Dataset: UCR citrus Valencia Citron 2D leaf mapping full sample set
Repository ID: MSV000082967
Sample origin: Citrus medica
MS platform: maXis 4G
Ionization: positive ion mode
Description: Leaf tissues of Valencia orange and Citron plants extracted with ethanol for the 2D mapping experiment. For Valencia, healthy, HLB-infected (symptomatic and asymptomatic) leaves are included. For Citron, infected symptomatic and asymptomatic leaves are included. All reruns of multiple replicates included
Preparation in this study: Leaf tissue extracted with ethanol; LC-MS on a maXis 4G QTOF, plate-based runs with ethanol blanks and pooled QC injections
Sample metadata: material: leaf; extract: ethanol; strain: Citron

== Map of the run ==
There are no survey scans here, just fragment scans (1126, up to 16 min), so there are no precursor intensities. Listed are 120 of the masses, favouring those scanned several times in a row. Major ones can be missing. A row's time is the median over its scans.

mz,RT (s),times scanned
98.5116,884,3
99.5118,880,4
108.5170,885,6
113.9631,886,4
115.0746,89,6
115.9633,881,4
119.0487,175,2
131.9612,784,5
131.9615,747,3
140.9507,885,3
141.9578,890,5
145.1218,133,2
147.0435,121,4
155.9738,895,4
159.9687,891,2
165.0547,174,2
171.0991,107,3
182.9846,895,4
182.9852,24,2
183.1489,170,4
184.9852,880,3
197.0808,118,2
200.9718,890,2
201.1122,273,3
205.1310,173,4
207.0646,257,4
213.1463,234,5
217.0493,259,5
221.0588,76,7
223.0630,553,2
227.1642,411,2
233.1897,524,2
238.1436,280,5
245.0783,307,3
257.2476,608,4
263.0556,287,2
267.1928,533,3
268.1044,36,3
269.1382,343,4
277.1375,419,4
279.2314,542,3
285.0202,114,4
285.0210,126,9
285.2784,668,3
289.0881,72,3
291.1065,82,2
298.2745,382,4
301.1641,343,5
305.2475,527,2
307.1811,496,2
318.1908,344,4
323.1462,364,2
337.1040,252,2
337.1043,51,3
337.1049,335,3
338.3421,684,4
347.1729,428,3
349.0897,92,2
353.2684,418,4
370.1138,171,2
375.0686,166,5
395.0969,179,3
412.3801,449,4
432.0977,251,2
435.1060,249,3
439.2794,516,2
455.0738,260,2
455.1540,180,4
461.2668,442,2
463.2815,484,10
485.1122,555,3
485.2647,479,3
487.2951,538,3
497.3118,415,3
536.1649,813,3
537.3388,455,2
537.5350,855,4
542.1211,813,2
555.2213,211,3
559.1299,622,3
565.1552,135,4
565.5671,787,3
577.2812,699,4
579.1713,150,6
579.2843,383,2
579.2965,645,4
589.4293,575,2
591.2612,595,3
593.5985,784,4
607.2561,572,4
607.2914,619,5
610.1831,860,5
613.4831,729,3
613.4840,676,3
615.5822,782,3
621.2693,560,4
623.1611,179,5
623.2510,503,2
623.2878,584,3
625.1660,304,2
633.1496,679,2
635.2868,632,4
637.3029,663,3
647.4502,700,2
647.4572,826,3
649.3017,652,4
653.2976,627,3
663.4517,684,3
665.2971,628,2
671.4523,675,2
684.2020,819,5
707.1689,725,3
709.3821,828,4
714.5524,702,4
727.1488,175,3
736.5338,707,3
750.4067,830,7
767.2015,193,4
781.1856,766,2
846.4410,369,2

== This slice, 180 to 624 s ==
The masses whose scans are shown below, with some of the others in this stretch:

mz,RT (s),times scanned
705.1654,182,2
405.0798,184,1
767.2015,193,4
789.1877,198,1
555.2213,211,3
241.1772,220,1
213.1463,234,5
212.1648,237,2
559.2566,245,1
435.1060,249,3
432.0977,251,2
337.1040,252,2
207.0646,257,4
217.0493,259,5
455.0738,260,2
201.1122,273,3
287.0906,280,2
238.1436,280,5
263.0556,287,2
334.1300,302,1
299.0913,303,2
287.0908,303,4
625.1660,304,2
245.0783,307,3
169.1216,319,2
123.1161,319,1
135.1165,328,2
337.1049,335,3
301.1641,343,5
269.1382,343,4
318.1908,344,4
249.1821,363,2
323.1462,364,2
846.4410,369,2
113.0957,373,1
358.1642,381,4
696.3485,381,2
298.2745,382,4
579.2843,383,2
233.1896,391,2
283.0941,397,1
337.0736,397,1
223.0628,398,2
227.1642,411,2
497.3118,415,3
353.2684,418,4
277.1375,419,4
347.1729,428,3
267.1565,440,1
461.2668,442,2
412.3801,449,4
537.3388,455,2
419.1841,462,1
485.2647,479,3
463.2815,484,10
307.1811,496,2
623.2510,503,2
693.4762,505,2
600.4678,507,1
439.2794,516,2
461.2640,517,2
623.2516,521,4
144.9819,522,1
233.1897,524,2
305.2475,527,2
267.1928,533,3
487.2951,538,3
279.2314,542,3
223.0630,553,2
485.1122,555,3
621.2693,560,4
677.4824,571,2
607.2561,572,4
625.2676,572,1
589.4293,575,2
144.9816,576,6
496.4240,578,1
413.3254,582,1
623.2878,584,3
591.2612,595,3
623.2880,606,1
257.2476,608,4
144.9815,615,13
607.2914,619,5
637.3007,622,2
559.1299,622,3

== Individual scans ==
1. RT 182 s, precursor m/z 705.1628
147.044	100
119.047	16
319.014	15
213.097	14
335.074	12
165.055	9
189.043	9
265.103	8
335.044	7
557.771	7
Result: Best ion formula, uncertain: C30H34NaO18+. This ion alone may not settle the call. Estimated probability 0.80.
Peaks: m/z 119.047 C6H8NaO+ | m/z 147.044 C9H7O2+ | m/z 165.055 C9H9O3+ | m/z 213.097 C7H17O7+

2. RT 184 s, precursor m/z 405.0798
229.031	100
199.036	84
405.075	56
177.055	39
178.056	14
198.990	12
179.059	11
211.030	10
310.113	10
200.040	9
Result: Ion C17H18NaO10+, likely [M+Na]+ of C17H18O10; structure open. Estimated probability 0.92.
Structure candidates for C17H18O10 [M+Na]+, most likely first: COC(=O)C(O)C1OC(=O)C(O)C1OC(=O)C=Cc1ccc(O)c(OC)c1: 10% | COC(=O)C(CC(=O)O)C(OC(=O)C=Cc1ccc(O)c(OC)c1)C(=O)O (in silico): 8% | COC(=O)C(OC(=O)C=Cc1ccc(O)c(OC)c1)C(CC(=O)O)C(=O)O (in silico): 3% | none of these: 79%
Peaks: m/z 177.055 C10H9O3+ | m/z 199.036 C10H8NaO3+ | m/z 229.031 C7H10NaO7+ | m/z 405.075 C17H18NaO10+ precursor

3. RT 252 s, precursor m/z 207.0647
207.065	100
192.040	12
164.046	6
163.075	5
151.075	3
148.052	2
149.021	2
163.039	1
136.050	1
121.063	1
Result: [M+H]+ of Citropten (C11H10O4); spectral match. COc1cc(OC)c2ccc(=O)oc2c1.
Peaks: m/z 121.063 C8H9O+ | m/z 151.075 C9H11O2+ | m/z 163.039 C9H7O3+ | m/z 163.075 C10H11O2+ | m/z 207.065 C11H11O4+ precursor

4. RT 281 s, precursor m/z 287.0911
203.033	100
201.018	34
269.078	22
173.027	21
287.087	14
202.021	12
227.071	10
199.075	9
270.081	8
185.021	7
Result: Ion C16H15O5+, likely [M+H]+ of C16H14O5; structure open. Estimated probability 0.97.
Structure candidates for C16H14O5 [M+H]+, most likely first: HY-N3480, C=C(C)C(O)COc1c2occc2cc2ccc(=O)oc12: 6% | 9-(2-hydroxy-3-methylbut-2-enoxy)furo[3,2-g]chromen-7-one, CC(C)=C(O)COc1c2occc2cc2ccc(=O)oc12: 5% | none of these: 89%
Peaks: m/z 199.075 C13H11O2+ | m/z 203.033 C11H7O4+ | m/z 227.071 C14H11O3+ | m/z 269.078 C16H13O4+

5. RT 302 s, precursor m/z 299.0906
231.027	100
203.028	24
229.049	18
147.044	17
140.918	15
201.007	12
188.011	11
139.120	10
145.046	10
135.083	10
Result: The ion is C17H15O5+. Estimated probability 0.96. Likely class: Coumarins and derivatives.
Structure candidates for C17H16O6 [M+H-H2O]+, most likely first: Apaensin, C=C(C)C(O)COc1c2ccoc2c(OC)c2oc(=O)ccc12: 13% | C=C(C)C(O)COc1c2occc2c(OC)c2ccc(=O)oc12: 6% | none of these: 81%
Peaks: m/z 147.044 C9H7O2+ | m/z 229.049 C13H9O4+ | m/z 231.027 C12H7O5+

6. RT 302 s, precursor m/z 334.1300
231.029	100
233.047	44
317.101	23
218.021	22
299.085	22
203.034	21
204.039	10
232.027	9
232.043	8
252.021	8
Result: Best ion formula, uncertain: C17H20NO6+. This ion alone may not settle the call. Estimated probability 0.67.
Peaks: m/z 203.034 C11H7O4+ | m/z 231.029 C12H7O5+ | m/z 317.101 C17H17O6+

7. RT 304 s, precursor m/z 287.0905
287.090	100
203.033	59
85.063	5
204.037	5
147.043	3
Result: [M+H]+ of Oxypeucedanin (C16H14O5); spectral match. CC1(C)OC1COc1c2ccoc2cc2oc(=O)ccc12.
Peaks: m/z 147.043 C9H7O2+ | m/z 203.033 C11H7O4+ (piece *Oc1c2ccoc2cc2oc(=O)ccc12) | m/z 287.090 C16H15O5+ precursor

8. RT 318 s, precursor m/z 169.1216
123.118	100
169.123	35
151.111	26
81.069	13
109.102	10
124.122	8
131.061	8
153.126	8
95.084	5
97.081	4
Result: The ion is C10H17O2+. Estimated probability 1.00.
Peaks: m/z 81.069 C6H9+ | m/z 123.118 C9H15+ | m/z 151.111 C10H15O+ | m/z 169.123 C10H17O2+ precursor

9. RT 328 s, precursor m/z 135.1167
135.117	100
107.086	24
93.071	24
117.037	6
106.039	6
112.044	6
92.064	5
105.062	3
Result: The ion is C10H15+. Estimated probability 1.00.
Peaks: m/z 93.071 C7H9+ | m/z 107.086 C8H11+ | m/z 135.117 C10H15+ precursor

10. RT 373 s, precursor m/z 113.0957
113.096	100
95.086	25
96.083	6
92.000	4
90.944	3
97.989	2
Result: Ion C7H13O+, likely [M+H]+ of C7H12O; structure open. Estimated probability 0.91.
Structure candidates for C7H12O [M+H]+, most likely first: 2-methylcyclohexanone, CC1CCCCC1=O: 37% | 5-Methyl-5-hexen-2-one, C=C(C)CCC(C)=O: 4% | none of these: 59%
Peaks: m/z 95.086 C7H11+ | m/z 113.096 C7H13O+ precursor

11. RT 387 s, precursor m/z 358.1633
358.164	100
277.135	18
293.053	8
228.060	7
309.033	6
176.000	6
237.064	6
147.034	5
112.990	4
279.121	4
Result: No formula scored well. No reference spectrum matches.

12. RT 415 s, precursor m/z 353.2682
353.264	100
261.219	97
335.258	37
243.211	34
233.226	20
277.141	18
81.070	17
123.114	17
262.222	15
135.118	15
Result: C21H36O4, [M+H]+: MG 18:3 or an isomer (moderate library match). Double-bond position and branching are not determined. Belongs to monoacylglycerol.
Peaks: m/z 233.226 C17H29+ | m/z 243.211 C18H27+ | m/z 261.219 C18H29O+ | m/z 335.258 C21H35O3+ | m/z 353.264 C21H37O4+ precursor

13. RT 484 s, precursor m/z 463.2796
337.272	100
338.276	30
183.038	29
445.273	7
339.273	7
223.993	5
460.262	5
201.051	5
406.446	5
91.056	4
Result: [M+H]+ of C23H43O7P; a weak lead is CCCCCC=CCC=CCCCCCCCC(=O)OCC(O)COP(=O)(O)OCC or something close to it. Estimated probability 0.66. Likely class: Glycerophospholipids. This scan alone may not settle the call.
Peaks: m/z 201.051 C5H14O6P+ | m/z 337.272 C21H37O3+ | m/z 445.273 C23H42O6P+

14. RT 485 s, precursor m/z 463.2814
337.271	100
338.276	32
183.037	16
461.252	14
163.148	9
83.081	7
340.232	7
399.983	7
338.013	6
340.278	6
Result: [M+H]+ of C23H43O7P; a weak lead is CCCCCC=CCC=CCCCCCCCC(=O)OCC(O)COP(=O)(O)OCC or something close to it. Estimated probability 0.66. Likely class: Glycerophospholipids. This scan alone may not settle the call.
Peaks: m/z 163.148 C12H19+ | m/z 337.271 C21H37O3+

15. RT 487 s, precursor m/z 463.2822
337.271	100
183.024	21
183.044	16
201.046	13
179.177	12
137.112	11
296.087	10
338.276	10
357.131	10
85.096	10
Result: [M+H]+ of C23H43O7P; probably CCCCCC=CCC=CCCCCCCCC(=O)OCC(O)COP(=O)(O)OCC or a near isomer. Estimated probability 0.73. Likely class: Glycerophospholipids.
Peaks: m/z 179.177 C13H23+ | m/z 183.044 C12H7O2+ | m/z 337.271 C21H37O3+

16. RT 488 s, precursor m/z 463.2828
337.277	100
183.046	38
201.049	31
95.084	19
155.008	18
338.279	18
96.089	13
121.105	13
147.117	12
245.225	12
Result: Best ion formula, uncertain: C23H44O7P+.

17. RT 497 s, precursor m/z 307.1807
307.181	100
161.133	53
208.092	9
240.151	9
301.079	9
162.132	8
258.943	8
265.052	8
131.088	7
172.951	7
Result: The ion is C20H23N2O+.

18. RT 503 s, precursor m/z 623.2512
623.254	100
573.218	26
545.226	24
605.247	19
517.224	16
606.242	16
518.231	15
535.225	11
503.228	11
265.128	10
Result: Best ion formula, uncertain: C35H35N4O7+. Estimated probability 0.57.
Peaks: m/z 535.225 C33H31N2O5+ | m/z 545.226 C31H33N2O7+ | m/z 623.254 C35H35N4O7+ precursor

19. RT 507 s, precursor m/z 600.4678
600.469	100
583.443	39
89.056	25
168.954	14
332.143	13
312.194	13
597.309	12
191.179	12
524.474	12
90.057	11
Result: The ion is C30H66NO10+. This scan alone may not settle the call.

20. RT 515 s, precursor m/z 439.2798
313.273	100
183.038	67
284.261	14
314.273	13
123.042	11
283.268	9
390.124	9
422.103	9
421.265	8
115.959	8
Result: Ion C21H44O7P+, likely [M+H]+ of C21H43O7P; structure open. This scan alone may not settle the call. Estimated probability 0.82.
Structure candidates for C21H43O7P [M+H]+, most likely first: CCCCCCCCCCCCCCCC(=O)OCC(O)COP(=O)(O)OCC: 35% | CCCCCCCCCCCCCCCC(=O)OCC(O)COP(=O)(OC)OC: 11% | none of these: 54%
Peaks: m/z 313.273 C19H37O3+

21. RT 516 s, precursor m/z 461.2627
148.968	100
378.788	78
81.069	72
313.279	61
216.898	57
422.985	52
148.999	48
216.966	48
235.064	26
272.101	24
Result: Appears at about the same time as scan 20, and together they fit one molecule, C21H43O7P, as [M+H]+ there and [M+Na]+ here. The ion is then C21H43NaO7P+.

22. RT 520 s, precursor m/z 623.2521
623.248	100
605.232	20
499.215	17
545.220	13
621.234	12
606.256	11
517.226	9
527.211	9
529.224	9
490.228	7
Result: Ion C35H35N4O7+, likely [M+H]+ of C35H34N4O7; structure open. Estimated probability 0.88. Likely class: Tetrapyrroles and derivatives. This scan alone may not settle the call.
Structure candidates for C35H34N4O7 [M+H]+, most likely first: CCC1=C(C)c2cc3nc(cc4[nH]c(c5c6[nH]c(cc1n2)c(C)c6C(=O)OC5=O)C(CCC(=O)OC)C4C)C(C)=C3C=CC(=O)O: 5% | C=CC1=C(C)C2=NC1=CC1=NC(=CC3=NC4=C(C5=NC(=C2)C(C)C5CCC(=O)O)C(O)(C(=O)OC)OC(=O)C4=C3C)C(CC)=C1C (in silico): 4% | CCC1=C(C)c2cc3[nH]c(cc4nc(c5c6[nH]c(cc1n2)c(C)c6C(=O)C5(O)C(=O)OC)C(C=CC(=O)O)=C4C)c(C)c3C(C)O (in silico): 3% | none of these: 88%
Peaks: m/z 517.226 C32H29N4O3+ | m/z 527.211 C33H27N4O3+ | m/z 545.220 C33H29N4O4+ | m/z 605.232 C35H33N4O6+ | m/z 623.248 C35H35N4O7+ precursor

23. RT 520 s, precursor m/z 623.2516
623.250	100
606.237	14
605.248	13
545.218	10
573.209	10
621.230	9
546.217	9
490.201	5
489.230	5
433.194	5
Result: Ion C35H35N4O7+, likely [M+H]+ of C35H34N4O7; structure open. Estimated probability 0.89. Likely class: Tetrapyrroles and derivatives. This scan alone may not settle the call.
Structure candidates for C35H34N4O7 [M+H]+, most likely first: CCC1=C(C)c2cc3nc(cc4[nH]c(c5c6[nH]c(cc1n2)c(C)c6C(=O)OC5=O)C(CCC(=O)OC)C4C)C(C)=C3C=CC(=O)O: 5% | C=CC1=C(C)C2=NC1=CC1=NC(=CC3=NC4=C(C5=NC(=C2)C(C)C5CCC(=O)O)C(O)(C(=O)OC)OC(=O)C4=C3C)C(CC)=C1C (in silico): 5% | CCC1=C(C)c2cc3[nH]c(cc4nc(c5c6[nH]c(cc1n2)c(C)c6C(=O)C5(O)C(=O)OC)C(C=CC(=O)O)=C4C)c(C)c3C(C)O (in silico): 3% | none of these: 87%
Peaks: m/z 490.201 C32H28NO4+ | m/z 545.218 C33H29N4O4+ | m/z 573.209 C34H29N4O5+ | m/z 623.250 C35H35N4O7+ precursor

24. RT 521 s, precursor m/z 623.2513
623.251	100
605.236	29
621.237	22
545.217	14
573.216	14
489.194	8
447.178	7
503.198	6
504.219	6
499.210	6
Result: Ion C35H35N4O7+, likely [M+H]+ of C35H34N4O7; structure open. Estimated probability 0.89. Likely class: Tetrapyrroles and derivatives. This scan alone may not settle the call.
Structure candidates for C35H34N4O7 [M+H]+, most likely first: CCC1=C(C)c2cc3nc(cc4[nH]c(c5c6[nH]c(cc1n2)c(C)c6C(=O)OC5=O)C(CCC(=O)OC)C4C)C(C)=C3C=CC(=O)O: 5% | C=CC1=C(C)C2=NC1=CC1=NC(=CC3=NC4=C(C5=NC(=C2)C(C)C5CCC(=O)O)C(O)(C(=O)OC)OC(=O)C4=C3C)C(CC)=C1C (in silico): 5% | CCC1=C(C)c2cc3[nH]c(cc4nc(c5c6[nH]c(cc1n2)c(C)c6C(=O)C5(O)C(=O)OC)C(C=CC(=O)O)=C4C)c(C)c3C(C)O (in silico): 3% | none of these: 87%
Peaks: m/z 489.194 C30H25N4O3+ | m/z 503.198 C32H27N2O4+ | m/z 504.219 C33H30NO4+ | m/z 545.217 C33H29N4O4+ | m/z 573.216 C34H29N4O5+ | m/z 605.236 C35H33N4O6+ | m/z 623.251 C35H35N4O7+ precursor

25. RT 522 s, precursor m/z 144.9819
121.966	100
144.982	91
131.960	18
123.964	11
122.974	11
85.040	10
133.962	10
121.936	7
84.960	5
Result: Reads as inorganic or metal-containing ion. Estimated probability 0.80.

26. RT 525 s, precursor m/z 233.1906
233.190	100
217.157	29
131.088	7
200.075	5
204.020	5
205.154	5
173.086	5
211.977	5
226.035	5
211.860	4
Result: Best ion formula, uncertain: C16H25O+. This scan alone may not settle the call.

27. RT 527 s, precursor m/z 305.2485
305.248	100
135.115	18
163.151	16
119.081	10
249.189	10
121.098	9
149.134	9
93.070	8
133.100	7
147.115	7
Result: The ion is C20H33O2+.

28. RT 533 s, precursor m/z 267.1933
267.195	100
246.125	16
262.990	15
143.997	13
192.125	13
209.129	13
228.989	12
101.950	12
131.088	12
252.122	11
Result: Best ion formula, uncertain: C16H27O3+. This spectrum alone may not be enough to confirm it. Some main peaks are unassigned, so the spectrum may be mixed.

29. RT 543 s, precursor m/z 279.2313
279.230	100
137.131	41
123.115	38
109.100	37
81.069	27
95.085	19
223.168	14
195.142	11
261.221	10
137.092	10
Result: The ion is C18H31O2+. Estimated probability 1.00.
Peaks: m/z 81.069 C6H9+ | m/z 95.085 C7H11+ | m/z 109.100 C8H13+ | m/z 137.131 C10H17+ | m/z 223.168 C14H23O2+ | m/z 261.221 C18H29O+ | m/z 279.230 C18H31O2+ precursor

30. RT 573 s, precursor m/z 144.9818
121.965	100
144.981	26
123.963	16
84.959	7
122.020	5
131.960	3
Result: Best ion formula, uncertain: C2H7ClO3P+. This scan alone may not settle the call. Some main peaks are unassigned, so the spectrum may be mixed.

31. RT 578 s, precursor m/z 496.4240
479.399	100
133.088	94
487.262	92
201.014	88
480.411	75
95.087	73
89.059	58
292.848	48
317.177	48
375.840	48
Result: Best ion formula, uncertain: C26H58NO7+. This scan alone may not settle the call. Some main peaks are unassigned, so the spectrum may be mixed.

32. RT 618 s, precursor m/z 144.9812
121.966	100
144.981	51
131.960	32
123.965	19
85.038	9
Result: Best ion formula, uncertain: C2H7ClO3P+. This scan alone may not settle the call. Some main peaks are unassigned, so the spectrum may be mixed.

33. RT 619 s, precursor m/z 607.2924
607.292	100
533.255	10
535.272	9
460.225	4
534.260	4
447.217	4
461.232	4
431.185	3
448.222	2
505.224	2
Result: Best ion formula, uncertain: C36H39N4O5+. This scan alone may not settle the call. Estimated probability 0.77.
Structure candidates for C36H38N4O5 [M+H]+, most likely first: C=CC1=C(C)C2=NC1=CC1=NC(=CC3=NC(=Cc4[nH]c(c(=C(C)O)c4C)=C2)C(C)=C3CCC(=O)OC)C(CCC(=O)OC)=C1C: 15% | C=CC1=C(C)C2=NC1=Cc1[nH]c(c(=C(C)O)c1C)=CC1=NC(=CC3=NC(=C2)C(C)=C3CCC(=O)OC)C(CCC(=O)OC)=C1C: 13% | C=Cc1c(C)c2cc3[nH]c(c(C)c3C=C)c(=O)c3nc(cc4[nH]c(cc1[nH]2)c(C)c4CCC(=O)OC)C(CCC(=O)OC)=C3C: 8% | C=Cc1c(C)c2cc3nc(cc4[nH]c(cc5nc(cc1[nH]2)C1(C)OC51C=C)c(C)c4CCC(=O)OC)C(CCC(=O)OC)=C3C: 7% | C=CC1=C(C)C2=NC1=CC1=C(O)C(C)(C=C)C(=CC3=NC(=CC4=NC(=C2)C(C)=C4CCC(=O)OC)C(CCC(=O)OC)=C3C)N1: 4% | none of these: 53%
Peaks: m/z 448.222 C26H30N3O4+ | m/z 461.232 C30H29N4O+ | m/z 505.224 C31H29N4O3+ | m/z 533.255 C33H33N4O3+ | m/z 535.272 C33H35N4O3+ | m/z 607.292 C36H39N4O5+ precursor

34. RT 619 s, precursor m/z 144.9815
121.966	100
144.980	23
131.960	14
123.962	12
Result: Reads as inorganic or metal-containing ion. Estimated probability 0.80.

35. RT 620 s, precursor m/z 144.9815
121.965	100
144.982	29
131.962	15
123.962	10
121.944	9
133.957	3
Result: Reads as inorganic or metal-containing ion. Estimated probability 0.80.

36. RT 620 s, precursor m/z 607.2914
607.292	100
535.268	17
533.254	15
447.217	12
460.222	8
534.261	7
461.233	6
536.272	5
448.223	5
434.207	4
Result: Ion C36H39N4O5+, likely [M+H]+ of C36H38N4O5; structure open. Estimated probability 0.81. Likely class: Tetrapyrroles and derivatives.
Peaks: m/z 460.222 C27H30N3O4+ | m/z 461.233 C30H29N4O+ | m/z 533.254 C33H33N4O3+ | m/z 534.261 C35H36NO4+ | m/z 535.268 C33H35N4O3+ | m/z 607.292 C36H39N4O5+ precursor

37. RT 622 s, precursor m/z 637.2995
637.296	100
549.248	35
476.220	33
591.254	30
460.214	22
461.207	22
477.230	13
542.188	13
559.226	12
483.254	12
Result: Best ion formula, uncertain: C37H41N4O6+. This scan alone may not settle the call. Estimated probability 0.71.
Structure candidates for C37H40N4O6 [M+H]+, most likely first: C=Cc1c2[nH]c(c1C)C=C1NC(=C3c4[nH]c(c(C)c4C(=O)C3C(=O)OC)C=c3[nH]c(c(C=O)c3CC)=C2)C(CCC(=O)OCC)C1C: 24% | CCOC(=O)C=Cc1c(C)c2cc3cc(C)c(cc4nc(cc5nc(cc1[nH]2)C(C)=C5CCC(=O)OC)C(CCC(=O)OC)=C4C)[nH]3: 6% | CCOC(=O)C=Cc1c(C)c2cc3nc(cc4nc(cc5cc(C)c(cc1[nH]2)[nH]5)C(C)=C4CCC(=O)OC)C(CCC(=O)OC)=C3C: 5% | none of these: 65%
Peaks: m/z 549.248 C33H33N4O4+ | m/z 591.254 C35H35N4O5+ | m/z 637.296 C37H41N4O6+ precursor

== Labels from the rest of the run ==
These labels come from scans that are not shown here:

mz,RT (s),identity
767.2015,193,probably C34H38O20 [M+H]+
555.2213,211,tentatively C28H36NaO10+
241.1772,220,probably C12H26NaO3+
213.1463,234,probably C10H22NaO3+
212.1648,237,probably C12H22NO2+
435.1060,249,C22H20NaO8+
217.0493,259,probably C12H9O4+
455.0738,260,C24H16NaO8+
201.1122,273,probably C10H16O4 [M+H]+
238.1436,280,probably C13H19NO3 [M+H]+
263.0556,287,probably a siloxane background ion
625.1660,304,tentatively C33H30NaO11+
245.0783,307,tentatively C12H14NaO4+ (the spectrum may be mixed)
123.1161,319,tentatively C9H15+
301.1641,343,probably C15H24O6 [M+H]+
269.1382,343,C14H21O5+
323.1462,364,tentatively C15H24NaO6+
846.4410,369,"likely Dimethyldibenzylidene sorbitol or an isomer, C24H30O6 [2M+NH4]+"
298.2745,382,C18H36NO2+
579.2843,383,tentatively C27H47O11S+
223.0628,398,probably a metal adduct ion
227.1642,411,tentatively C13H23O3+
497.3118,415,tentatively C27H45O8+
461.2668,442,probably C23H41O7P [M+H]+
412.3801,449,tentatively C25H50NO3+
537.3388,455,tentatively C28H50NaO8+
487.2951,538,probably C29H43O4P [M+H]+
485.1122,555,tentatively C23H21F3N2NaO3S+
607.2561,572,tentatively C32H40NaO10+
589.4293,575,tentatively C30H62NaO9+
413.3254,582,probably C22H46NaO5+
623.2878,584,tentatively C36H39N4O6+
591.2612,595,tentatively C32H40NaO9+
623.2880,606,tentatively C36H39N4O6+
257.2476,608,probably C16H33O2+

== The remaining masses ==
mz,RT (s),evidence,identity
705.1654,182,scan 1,tentatively C30H34NaO18+
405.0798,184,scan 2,probably C17H18O10 [M+Na]+
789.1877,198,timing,probably [M+Na]+ of the molecule that gives 767.2015 (C34H38O20)
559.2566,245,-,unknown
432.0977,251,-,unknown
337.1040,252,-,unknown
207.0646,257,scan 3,"putatively Citropten, C11H10O4 [M+H]+"
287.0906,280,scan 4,probably C16H14O5 [M+H]+
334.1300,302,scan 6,tentatively C17H20NO6+
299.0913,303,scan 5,C17H15O5+
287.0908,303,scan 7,"putatively Oxypeucedanin, C16H14O5 [M+H]+"
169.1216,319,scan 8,C10H17O2+
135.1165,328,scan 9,C10H15+
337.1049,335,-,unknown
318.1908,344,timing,probably [M+NH4]+ of the molecule that gives 301.1641 (C15H24O6)
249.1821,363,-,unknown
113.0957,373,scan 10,probably C7H12O [M+H]+
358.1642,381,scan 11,unknown
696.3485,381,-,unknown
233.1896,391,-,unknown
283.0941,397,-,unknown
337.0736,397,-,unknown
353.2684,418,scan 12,"tentatively MG 18:3 or an isomer, C21H36O4 [M+H]+"
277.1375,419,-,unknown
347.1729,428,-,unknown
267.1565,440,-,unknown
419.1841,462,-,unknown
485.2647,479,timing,probably [M+Na]+ of the molecule that gives 463.2815 (likely CCCCCC=CCC=CCCCCCCCC(=O)OCC(O)COP(=O)(O)OCC or an isomer)
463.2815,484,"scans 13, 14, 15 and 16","likely CCCCCC=CCC=CCCCCCCCC(=O)OCC(O)COP(=O)(O)OCC or an isomer, C23H43O7P [M+H]+"
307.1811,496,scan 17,probably C20H23N2O+
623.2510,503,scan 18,tentatively C35H35N4O7+
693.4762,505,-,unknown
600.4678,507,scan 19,probably C30H66NO10+
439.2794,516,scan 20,probably C21H43O7P [M+H]+
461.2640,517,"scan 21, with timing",probably [M+Na]+ of the molecule that gives 439.2794 (C21H43O7P)
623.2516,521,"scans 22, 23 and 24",probably C35H34N4O7 [M+H]+
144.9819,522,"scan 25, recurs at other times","probably an inorganic or metal-containing ion (perhaps background, or a peak's tail)"
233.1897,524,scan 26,tentatively C16H25O+
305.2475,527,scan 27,probably C20H33O2+
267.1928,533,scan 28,tentatively C16H27O3+ (the spectrum may be mixed)
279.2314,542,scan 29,C18H31O2+
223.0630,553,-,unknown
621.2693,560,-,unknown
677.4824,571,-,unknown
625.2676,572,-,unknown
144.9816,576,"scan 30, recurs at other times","tentatively C2H7ClO3P+ (the spectrum may be mixed) (perhaps background, or a peak's tail)"
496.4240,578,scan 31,tentatively C26H58NO7+ (the spectrum may be mixed)
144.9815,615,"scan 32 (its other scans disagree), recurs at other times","tentatively C2H7ClO3P+ (the spectrum may be mixed) (perhaps background, or a peak's tail)"
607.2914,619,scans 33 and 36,probably C36H38N4O5 [M+H]+
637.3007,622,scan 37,tentatively C37H41N4O6+
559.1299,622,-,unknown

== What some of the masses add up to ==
- At 193 s, 2 masses probably come from one molecule, C34H38O20: 767.2015 [M+H]+ and 789.1877 [M+Na]+.
- At 343 s, 2 masses probably come from one molecule, C15H24O6: 301.1641 [M+H]+ and 318.1908 [M+NH4]+.
- At 484 s, 2 masses probably come from one molecule, likely CCCCCC=CCC=CCCCCCCCC(=O)OCC(O)COP(=O)(O)OCC or an isomer (C23H43O7P): 463.2815 [M+H]+ and 485.2647 [M+Na]+.
- At 516 s, 2 masses probably come from one molecule, C21H43O7P: 439.2794 [M+H]+ and 461.2640 [M+Na]+.